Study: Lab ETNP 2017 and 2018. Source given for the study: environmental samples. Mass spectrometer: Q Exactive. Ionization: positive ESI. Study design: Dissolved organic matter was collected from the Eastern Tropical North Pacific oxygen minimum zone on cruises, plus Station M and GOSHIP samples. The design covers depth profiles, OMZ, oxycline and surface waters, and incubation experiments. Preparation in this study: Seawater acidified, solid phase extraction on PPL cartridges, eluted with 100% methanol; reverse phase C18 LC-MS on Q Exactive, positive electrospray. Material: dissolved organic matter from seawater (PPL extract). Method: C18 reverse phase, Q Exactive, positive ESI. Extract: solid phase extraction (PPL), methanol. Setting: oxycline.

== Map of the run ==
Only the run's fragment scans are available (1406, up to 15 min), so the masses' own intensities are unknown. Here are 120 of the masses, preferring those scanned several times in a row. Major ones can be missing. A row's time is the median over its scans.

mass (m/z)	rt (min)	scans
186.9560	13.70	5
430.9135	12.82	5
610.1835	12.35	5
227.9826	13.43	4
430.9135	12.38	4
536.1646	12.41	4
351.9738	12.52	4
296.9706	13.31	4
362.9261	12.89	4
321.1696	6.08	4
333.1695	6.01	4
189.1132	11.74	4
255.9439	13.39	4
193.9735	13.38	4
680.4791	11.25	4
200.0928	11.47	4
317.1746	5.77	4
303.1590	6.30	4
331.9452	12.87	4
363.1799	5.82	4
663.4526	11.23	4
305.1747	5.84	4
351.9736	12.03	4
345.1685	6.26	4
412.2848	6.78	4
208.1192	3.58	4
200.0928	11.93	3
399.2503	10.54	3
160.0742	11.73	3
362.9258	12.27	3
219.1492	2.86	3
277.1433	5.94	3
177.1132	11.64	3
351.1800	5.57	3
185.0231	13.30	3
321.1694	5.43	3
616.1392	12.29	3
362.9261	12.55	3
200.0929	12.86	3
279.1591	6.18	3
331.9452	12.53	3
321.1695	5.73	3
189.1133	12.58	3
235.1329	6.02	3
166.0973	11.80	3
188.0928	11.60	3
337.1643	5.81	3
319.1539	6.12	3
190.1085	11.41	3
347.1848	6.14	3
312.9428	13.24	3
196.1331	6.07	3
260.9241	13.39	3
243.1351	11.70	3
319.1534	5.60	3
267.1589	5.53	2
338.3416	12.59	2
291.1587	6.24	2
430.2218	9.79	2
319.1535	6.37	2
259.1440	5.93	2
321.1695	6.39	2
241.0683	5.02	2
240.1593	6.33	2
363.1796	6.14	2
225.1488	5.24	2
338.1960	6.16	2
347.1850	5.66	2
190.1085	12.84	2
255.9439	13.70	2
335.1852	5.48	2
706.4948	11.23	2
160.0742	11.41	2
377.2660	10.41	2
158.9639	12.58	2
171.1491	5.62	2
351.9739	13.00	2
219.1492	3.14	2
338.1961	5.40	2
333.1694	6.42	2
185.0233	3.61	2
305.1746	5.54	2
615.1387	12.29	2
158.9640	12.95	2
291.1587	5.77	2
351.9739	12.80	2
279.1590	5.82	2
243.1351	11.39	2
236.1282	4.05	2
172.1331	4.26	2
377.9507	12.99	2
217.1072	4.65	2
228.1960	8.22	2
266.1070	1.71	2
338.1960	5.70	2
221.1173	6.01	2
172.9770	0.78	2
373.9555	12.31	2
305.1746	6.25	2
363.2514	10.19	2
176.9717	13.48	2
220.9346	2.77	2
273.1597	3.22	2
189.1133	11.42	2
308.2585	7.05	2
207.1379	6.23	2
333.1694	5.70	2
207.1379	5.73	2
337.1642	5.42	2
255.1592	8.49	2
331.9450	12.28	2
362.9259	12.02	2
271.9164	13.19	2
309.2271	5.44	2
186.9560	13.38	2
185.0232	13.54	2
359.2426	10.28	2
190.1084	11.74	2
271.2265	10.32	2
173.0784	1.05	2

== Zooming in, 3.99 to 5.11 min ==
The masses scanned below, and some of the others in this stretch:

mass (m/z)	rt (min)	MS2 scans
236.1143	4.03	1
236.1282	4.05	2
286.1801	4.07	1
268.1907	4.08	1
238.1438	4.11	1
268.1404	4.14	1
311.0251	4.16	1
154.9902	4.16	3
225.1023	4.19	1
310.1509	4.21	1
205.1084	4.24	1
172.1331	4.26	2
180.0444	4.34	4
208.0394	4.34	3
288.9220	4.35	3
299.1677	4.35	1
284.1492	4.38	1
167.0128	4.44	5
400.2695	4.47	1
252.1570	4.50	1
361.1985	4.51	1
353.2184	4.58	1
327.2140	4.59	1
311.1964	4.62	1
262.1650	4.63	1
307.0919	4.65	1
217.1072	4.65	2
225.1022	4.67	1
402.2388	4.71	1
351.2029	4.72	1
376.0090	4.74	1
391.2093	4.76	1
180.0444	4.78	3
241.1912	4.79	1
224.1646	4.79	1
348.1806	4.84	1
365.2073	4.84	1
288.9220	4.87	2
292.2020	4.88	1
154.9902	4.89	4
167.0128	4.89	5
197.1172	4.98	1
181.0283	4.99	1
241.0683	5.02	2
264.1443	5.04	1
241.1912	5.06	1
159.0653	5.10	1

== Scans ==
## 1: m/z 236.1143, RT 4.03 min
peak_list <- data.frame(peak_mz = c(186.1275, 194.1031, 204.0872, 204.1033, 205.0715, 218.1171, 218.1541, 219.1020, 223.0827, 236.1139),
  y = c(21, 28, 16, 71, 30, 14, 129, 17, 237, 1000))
Neutral losses: CH5N to 205.0715, C2H2O to 194.1031.

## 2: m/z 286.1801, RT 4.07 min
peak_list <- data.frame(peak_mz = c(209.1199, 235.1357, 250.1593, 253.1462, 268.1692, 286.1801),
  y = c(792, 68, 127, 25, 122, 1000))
Likely formula C18H23NO2 ([M+H]+, ion C18H24NO2+).
Peak formulas, by exact mass: m/z 209.1199 C15H15N+•; m/z 250.1593 C18H20N+ loss of 2 H2O; m/z 268.1692 C18H22NO+ loss of H2O; m/z 286.1801 C18H24NO2+ precursor

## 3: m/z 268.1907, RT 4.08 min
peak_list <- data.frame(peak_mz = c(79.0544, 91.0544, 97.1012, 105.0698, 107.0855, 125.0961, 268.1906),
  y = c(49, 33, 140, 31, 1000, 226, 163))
The ion is C15H26NO3+.
Peak formulas, by exact mass: m/z 79.0544 C6H7+ loss of C9H19NO3; m/z 97.1012 C7H13+ loss of C8H13NO3; m/z 107.0855 C8H11+ loss of C7H15NO3; m/z 125.0961 C8H13O+ loss of C7H13NO2; m/z 268.1906 C15H26NO3+ precursor

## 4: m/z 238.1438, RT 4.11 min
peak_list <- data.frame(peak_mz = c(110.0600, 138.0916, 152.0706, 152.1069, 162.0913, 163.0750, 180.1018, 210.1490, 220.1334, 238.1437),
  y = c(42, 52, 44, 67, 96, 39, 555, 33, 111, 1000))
The ion is C13H20NO3+.
Peak formulas, by exact mass: m/z 110.0600 C6H8NO+ loss of C7H12O2; m/z 138.0916 C8H12NO+ loss of C5H8O2; m/z 152.0706 C8H10NO2+ loss of C5H10O; m/z 152.1069 C9H14NO+ loss of C4H6O2; m/z 162.0913 C10H12NO+ loss of C3H8O2; m/z 163.0750 C10H11O2+ loss of C3H9NO; m/z 180.1018 C10H14NO2+ loss of C3H6O; m/z 210.1490 C12H20NO2+ loss of CO; m/z 220.1334 C13H18NO2+ loss of H2O; m/z 238.1437 C13H20NO3+ precursor

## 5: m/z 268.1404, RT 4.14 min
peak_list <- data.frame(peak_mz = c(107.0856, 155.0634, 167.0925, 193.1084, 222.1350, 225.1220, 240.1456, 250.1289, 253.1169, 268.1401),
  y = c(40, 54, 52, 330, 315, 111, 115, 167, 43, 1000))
Likely formula C11H17N5O3 ([M+H]+, ion C11H18N5O3+).
Peak formulas, by exact mass: m/z 107.0856 C8H11+ loss of C3H7N5O3; m/z 167.0925 C7H11N4O+ loss of C4H7NO2; m/z 193.1084 C9H13N4O+ loss of C2H5NO2; m/z 222.1350 C10H16N5O+ loss of CH2O2; m/z 225.1220 C9H15N5O2+•; m/z 240.1456 C10H18N5O2+ loss of CO; m/z 250.1289 C11H16N5O2+ loss of H2O; m/z 253.1169 C10H15N5O3+•; m/z 268.1401 C11H18N5O3+ precursor

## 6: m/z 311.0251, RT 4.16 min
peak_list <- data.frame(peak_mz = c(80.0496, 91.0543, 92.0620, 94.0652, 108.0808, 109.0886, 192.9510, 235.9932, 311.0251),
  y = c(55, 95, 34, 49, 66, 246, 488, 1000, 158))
Neutral losses: C2H5NO2 to 235.9932. Small ions: 108.0808 C7H10N+, 91.0543 C7H7+, 80.0496 C5H6N+. Formula candidates: C13H12ClN2O3S+, score 0.36.

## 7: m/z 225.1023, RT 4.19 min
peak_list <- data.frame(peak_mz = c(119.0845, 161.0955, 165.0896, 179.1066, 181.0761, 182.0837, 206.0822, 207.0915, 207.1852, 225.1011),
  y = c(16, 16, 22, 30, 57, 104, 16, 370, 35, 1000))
The ion is C14H13N2O+.
Peak formulas, by exact mass: m/z 181.0761 C12H9N2+ loss of C2H4O; m/z 182.0837 C12H10N2+•; m/z 207.0915 C14H11N2+ loss of H2O; m/z 225.1011 C14H13N2O+ precursor

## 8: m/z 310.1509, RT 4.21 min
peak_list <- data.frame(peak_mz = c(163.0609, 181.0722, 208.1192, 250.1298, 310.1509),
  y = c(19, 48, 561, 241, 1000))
Best ion formula, uncertain: C13H20N5O4+.
Peak formulas, by exact mass: m/z 181.0722 C7H9N4O2+ loss of C6H11NO2; m/z 208.1192 C9H14N5O+ loss of C4H6O3; m/z 250.1298 C11H16N5O2+ loss of C2H4O2; m/z 310.1509 C13H20N5O4+ precursor

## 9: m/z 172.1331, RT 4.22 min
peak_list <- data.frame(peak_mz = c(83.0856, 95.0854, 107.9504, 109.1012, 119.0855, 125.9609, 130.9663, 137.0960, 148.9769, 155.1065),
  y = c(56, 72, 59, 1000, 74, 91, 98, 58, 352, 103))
Likely formula C9H14O2 ([M+NH4]+, ion C9H18NO2+).
Peak formulas, by exact mass: m/z 83.0856 C6H11+ loss of C3H7NO2; m/z 95.0854 C7H11+ loss of C2H7NO2; m/z 109.1012 C8H13+ loss of CH5NO2; m/z 119.0855 C9H11+ loss of 2 H2O + NH3; m/z 137.0960 C9H13O+ loss of H2O + NH3; m/z 155.1065 C9H15O2+ loss of NH3

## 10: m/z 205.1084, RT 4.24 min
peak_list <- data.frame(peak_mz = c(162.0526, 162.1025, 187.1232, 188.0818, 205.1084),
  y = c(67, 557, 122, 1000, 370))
The ion is C10H13N4O+. Likely class: Benzimidazoles.
Peak formulas, by exact mass: m/z 162.1025 C9H12N3+ loss of HNCO; m/z 188.0818 C10H10N3O+ loss of NH3; m/z 205.1084 C10H13N4O+ precursor

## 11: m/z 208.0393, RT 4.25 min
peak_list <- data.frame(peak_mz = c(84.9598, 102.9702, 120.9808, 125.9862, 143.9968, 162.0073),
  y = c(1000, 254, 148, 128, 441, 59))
Likely calcium adduct ion: CaC7H10N3O2+.

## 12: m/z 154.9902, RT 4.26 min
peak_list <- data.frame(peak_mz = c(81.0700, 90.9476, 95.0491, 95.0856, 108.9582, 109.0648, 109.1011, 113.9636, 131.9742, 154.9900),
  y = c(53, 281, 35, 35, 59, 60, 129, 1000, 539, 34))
Likely iron adduct ion: FeC4H7N2O+.

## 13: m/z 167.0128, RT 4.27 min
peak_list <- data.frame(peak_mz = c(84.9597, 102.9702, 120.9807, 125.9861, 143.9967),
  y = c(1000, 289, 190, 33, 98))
Reads as inorganic or metal-containing ion.

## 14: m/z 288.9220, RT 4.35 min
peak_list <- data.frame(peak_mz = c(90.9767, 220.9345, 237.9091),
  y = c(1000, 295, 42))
Reads as inorganic or metal-containing ion.

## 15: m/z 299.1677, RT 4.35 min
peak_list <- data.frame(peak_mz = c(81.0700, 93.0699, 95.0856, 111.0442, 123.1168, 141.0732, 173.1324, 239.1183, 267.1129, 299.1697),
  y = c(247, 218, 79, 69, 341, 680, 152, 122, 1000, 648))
Small ions: 123.1168 C9H15+, 111.0442 C6H7O2+, 95.0856 C7H11+, 93.0699 C7H9+, 81.0700 C6H9+.

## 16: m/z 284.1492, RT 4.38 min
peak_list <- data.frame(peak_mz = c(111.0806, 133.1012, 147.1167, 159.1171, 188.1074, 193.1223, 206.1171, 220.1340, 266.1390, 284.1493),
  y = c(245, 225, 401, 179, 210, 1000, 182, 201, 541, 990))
The ion is C14H22NO5+.
Peak formulas, by exact mass: m/z 111.0806 C7H11O+ loss of C7H11NO4; m/z 133.1012 C10H13+ loss of C4H9NO5; m/z 147.1167 C11H15+ loss of C3H7NO5; m/z 159.1171 C12H15+ loss of C2H7NO5; m/z 188.1074 C12H14NO+; m/z 193.1223 C12H17O2+ loss of C2H5NO3; m/z 206.1171 C12H16NO2+ loss of C2H6O3; m/z 220.1340 C13H18NO2+ loss of CH2O2 + H2O; m/z 266.1390 C14H20NO4+ loss of H2O; m/z 284.1493 C14H22NO5+ precursor

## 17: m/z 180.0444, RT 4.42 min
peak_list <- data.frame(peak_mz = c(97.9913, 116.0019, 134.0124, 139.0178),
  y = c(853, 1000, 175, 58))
Likely calcium adduct ion: CaC6H10N3O+.

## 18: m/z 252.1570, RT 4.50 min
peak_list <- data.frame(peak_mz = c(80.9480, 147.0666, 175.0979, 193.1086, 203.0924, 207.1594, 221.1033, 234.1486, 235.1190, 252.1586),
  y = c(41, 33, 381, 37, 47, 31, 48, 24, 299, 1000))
Best ion formula, uncertain: C12H23NNaO3+. Another ion of the same compound would help confirm this.

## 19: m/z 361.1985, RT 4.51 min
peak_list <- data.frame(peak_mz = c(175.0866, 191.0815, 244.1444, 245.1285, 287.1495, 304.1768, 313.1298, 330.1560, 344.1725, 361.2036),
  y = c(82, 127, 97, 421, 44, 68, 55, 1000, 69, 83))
Neutral losses: CH5N to 330.1560. Formula candidates: C16H29N2O7+, score 0.14.

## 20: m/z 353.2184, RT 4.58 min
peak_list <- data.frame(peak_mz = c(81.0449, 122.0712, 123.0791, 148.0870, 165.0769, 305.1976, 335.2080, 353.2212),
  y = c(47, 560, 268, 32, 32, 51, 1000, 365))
Neutral losses: H2O to 335.2080. Formula candidates: C17H29N4O4+, score 0.86. The first would be C17H28N4O4 as [M+H]+. Under C17H29N4O4+: peaks explained: 335.2080 C17H27N4O3+, 305.1976 C16H25N4O2+, 122.0712 C6H8N3+, 81.0449 C4H5N2+.

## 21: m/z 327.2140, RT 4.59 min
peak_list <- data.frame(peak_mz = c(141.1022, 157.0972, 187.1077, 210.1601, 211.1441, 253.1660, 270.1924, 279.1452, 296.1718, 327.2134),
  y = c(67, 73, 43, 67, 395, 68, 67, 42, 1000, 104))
Neutral losses: CH5N to 296.1718.

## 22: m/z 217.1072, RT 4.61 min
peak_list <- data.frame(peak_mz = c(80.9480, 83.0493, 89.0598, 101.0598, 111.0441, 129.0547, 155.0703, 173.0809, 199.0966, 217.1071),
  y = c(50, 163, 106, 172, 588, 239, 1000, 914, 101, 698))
Tentatively Lactone G (AA-DEG), O=C1CCCCC(=O)OCCOCCO1 (C10H16O5, [M+H]+).
Candidates for C10H16O5 [M+H]+, with the chance of each: Lactone G (AA-DEG), O=C1CCCCC(=O)OCCOCCO1 62%; not listed 38%
Peak formulas, by exact mass: m/z 83.0493 C5H7O+ loss of C5H10O4; m/z 89.0598 C4H9O2+ loss of C6H8O3; m/z 101.0598 C5H9O2+ loss of C5H8O3; m/z 111.0441 C6H7O2+ loss of C4H10O3; m/z 129.0547 C6H9O3+ loss of C4H8O2; m/z 155.0703 C8H11O3+ loss of C2H6O2; m/z 173.0809 C8H13O4+ loss of C2H4O; m/z 199.0966 C10H15O4+ loss of H2O; m/z 217.1071 C10H17O5+ precursor

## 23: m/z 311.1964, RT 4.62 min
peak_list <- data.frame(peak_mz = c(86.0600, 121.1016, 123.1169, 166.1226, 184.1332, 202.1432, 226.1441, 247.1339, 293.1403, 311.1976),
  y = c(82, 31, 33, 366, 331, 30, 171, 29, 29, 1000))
Best ion formula, uncertain: C16H27N2O4+.
Peak formulas, by exact mass: m/z 86.0600 C4H8NO+; m/z 121.1016 C9H13+ loss of C7H14N2O4; m/z 123.1169 C9H15+ loss of C7H12N2O4; m/z 166.1226 C10H16NO+ loss of C6H11NO3; m/z 184.1332 C10H18NO2+ loss of C6H9NO2; m/z 202.1432 C10H20NO3+ loss of C6H7NO; m/z 226.1441 C12H20NO3+ loss of C4H7NO; m/z 247.1339 C15H19O3+; m/z 311.1976 C16H27N2O4+ precursor

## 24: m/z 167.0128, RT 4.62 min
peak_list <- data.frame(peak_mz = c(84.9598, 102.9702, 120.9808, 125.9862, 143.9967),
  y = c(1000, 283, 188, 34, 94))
Reads as inorganic or metal-containing ion.

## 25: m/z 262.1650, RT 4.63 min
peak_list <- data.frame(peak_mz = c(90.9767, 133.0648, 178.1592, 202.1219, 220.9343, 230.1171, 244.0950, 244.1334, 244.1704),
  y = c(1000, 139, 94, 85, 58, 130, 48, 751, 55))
Best ion formula, uncertain: C12H24NO5+. Another ion of the same compound would help confirm this.

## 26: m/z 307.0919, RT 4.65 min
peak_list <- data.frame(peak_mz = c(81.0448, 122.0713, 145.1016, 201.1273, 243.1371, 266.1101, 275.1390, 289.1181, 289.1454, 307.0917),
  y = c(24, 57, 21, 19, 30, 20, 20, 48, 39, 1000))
Small ions: 122.0713 C6H8N3+, 81.0448 C4H5N2+.

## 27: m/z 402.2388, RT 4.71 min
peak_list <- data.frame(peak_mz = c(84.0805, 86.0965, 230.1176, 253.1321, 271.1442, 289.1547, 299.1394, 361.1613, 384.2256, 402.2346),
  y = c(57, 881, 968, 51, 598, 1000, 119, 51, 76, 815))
Formula candidates: C22H32N3O4+, score 0.76. The first would be C22H31N3O4 as [M+H]+. Under C22H32N3O4+: fragment formulas: 299.1394 C17H19N2O3+, 289.1547 C16H21N2O3+, 271.1442 C16H19N2O2+, 230.1176 C14H16NO2+, 86.0965 C5H12N+, 84.0805 C5H10N+.

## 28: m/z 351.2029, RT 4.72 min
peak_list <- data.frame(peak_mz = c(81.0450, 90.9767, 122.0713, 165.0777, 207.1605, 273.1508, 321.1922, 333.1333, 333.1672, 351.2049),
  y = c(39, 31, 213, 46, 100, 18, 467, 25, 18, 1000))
Neutral losses: CH2O to 321.1922. Small ions: 122.0713 C6H8N3+, 81.0450 C4H5N2+. Formula candidates: C17H27N4O4+, score 0.18.

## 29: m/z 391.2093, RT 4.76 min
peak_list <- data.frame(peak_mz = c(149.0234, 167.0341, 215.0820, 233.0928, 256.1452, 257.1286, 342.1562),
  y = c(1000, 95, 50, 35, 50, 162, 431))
Not annotated.

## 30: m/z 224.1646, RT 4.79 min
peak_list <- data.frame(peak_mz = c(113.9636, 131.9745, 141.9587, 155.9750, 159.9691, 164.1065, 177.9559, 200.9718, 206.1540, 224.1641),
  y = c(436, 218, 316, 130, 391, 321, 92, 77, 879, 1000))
Best ion formula, uncertain: C13H22NO2+. Another ion of the same compound would help confirm this.

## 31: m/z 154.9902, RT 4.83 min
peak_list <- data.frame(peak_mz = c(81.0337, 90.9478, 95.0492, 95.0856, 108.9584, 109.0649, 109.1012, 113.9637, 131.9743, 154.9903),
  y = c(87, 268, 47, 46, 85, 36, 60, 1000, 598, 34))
Likely iron adduct ion: FeC4H7N2O+.

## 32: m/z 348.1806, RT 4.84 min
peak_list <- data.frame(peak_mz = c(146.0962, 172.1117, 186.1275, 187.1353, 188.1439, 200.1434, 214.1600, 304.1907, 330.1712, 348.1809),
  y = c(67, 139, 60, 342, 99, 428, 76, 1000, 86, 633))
Best ion formula, uncertain: C19H26NO5+.
Peak formulas, by exact mass: m/z 146.0962 C10H12N+; m/z 172.1117 C12H14N+ loss of C7H12O5; m/z 186.1275 C13H16N+ loss of C6H10O5; m/z 187.1353 C13H17N+•; m/z 188.1439 C13H18N+ loss of C6H8O5; m/z 200.1434 C14H18N+ loss of C5H8O5; m/z 214.1600 C15H20N+ loss of C4H6O5; m/z 304.1907 C18H26NO3+ loss of CO2; m/z 330.1712 C19H24NO4+ loss of H2O; m/z 348.1809 C19H26NO5+ precursor

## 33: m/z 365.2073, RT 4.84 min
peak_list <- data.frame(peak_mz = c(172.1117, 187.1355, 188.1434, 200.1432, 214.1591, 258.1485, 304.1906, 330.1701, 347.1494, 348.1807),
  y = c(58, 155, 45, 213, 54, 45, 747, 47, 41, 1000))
The ion is C19H29N2O5+.
Peak formulas, by exact mass: m/z 172.1117 C12H14N+ loss of C7H15NO5; m/z 187.1355 C13H17N+•; m/z 188.1434 C13H18N+ loss of C6H11NO5; m/z 200.1432 C14H18N+ loss of C5H11NO5; m/z 214.1591 C15H20N+ loss of C4H9NO5; m/z 258.1485 C16H20NO2+ loss of C3H9NO3; m/z 304.1906 C18H26NO3+ loss of CH3NO2; m/z 330.1701 C19H24NO4+ loss of H2O + NH3; m/z 348.1807 C19H26NO5+ loss of NH3

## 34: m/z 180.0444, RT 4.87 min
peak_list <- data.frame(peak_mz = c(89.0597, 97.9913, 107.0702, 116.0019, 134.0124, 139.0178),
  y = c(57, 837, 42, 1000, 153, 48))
Likely calcium adduct ion: CaC6H10N3O+.

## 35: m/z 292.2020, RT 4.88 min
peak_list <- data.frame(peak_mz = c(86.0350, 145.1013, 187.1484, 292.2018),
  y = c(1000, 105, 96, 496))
Formula candidates: C16H26N3O2+, score 0.87. The first would be C16H25N3O2 as [M+H]+. Under C16H26N3O2+: assigned ions: 187.1484 C14H19+, 145.1013 C11H13+.

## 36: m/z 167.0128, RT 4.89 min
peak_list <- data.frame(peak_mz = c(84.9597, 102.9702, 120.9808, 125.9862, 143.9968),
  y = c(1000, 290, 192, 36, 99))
Reads as inorganic or metal-containing ion.

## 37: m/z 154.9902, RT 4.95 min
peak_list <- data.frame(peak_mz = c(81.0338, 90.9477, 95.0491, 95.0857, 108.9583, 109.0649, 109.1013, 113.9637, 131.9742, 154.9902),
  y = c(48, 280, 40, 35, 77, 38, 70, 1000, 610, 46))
Likely iron adduct ion: FeC4H7N2O+.

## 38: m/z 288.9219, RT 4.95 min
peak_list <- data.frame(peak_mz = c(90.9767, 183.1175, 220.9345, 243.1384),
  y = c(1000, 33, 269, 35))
Reads as inorganic or metal-containing ion.

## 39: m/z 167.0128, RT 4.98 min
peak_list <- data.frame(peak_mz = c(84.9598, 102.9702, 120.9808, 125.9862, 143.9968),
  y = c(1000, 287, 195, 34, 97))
Reads as inorganic or metal-containing ion.

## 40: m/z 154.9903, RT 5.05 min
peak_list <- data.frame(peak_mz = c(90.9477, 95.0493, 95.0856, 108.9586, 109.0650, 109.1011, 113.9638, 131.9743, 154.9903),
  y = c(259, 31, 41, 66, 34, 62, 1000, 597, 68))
Likely iron adduct ion: FeC4H7N2O+.

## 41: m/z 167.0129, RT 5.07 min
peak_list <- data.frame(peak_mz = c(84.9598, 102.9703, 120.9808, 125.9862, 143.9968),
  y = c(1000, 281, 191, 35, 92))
Reads as inorganic or metal-containing ion.

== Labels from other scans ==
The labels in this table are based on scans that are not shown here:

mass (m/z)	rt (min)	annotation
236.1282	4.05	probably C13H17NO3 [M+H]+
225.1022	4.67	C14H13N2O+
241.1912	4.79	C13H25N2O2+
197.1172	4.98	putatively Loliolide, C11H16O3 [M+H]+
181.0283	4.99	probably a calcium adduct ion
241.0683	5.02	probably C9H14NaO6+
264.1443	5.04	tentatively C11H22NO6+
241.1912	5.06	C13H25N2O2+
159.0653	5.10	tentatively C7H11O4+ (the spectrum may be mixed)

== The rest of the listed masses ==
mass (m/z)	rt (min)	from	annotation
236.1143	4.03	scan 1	unknown
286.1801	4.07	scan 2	probably C18H23NO2 [M+H]+
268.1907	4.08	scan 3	C15H26NO3+
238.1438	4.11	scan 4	C13H20NO3+
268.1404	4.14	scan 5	probably C11H17N5O3 [M+H]+
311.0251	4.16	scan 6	unknown
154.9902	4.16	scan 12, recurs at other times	probably an iron adduct ion (perhaps background, or a peak's tail)
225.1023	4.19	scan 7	C14H13N2O+
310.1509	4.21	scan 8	tentatively C13H20N5O4+
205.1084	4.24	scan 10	C10H13N4O+
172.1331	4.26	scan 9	probably C9H14O2 [M+NH4]+
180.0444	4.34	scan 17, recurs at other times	probably a calcium adduct ion (perhaps background, or a peak's tail)
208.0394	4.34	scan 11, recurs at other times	probably a calcium adduct ion (perhaps background, or a peak's tail)
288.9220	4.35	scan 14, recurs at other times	probably an inorganic or metal-containing ion (perhaps background, or a peak's tail)
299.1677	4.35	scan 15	unknown
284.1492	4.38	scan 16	C14H22NO5+
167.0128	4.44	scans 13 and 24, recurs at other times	probably an inorganic or metal-containing ion (perhaps background, or a peak's tail)
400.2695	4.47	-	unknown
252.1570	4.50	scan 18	tentatively C12H23NNaO3+
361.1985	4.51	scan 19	unknown
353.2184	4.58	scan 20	unknown
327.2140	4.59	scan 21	unknown
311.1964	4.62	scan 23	tentatively C16H27N2O4+
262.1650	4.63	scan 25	tentatively C12H24NO5+
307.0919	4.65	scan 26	unknown
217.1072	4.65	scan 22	tentatively Lactone G (AA-DEG), C10H16O5 [M+H]+, usually a lab contaminant
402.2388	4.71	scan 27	unknown
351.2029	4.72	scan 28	unknown
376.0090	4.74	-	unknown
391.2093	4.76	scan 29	unknown
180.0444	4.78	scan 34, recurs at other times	probably a calcium adduct ion (perhaps background, or a peak's tail)
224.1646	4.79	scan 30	tentatively C13H22NO2+
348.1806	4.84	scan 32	tentatively C19H26NO5+
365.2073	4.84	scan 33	C19H29N2O5+
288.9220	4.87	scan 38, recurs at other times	probably an inorganic or metal-containing ion (perhaps background, or a peak's tail)
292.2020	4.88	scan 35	unknown
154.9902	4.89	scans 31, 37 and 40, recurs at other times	probably an iron adduct ion (perhaps background, or a peak's tail)
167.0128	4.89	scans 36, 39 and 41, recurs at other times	probably an inorganic or metal-containing ion (perhaps background, or a peak's tail)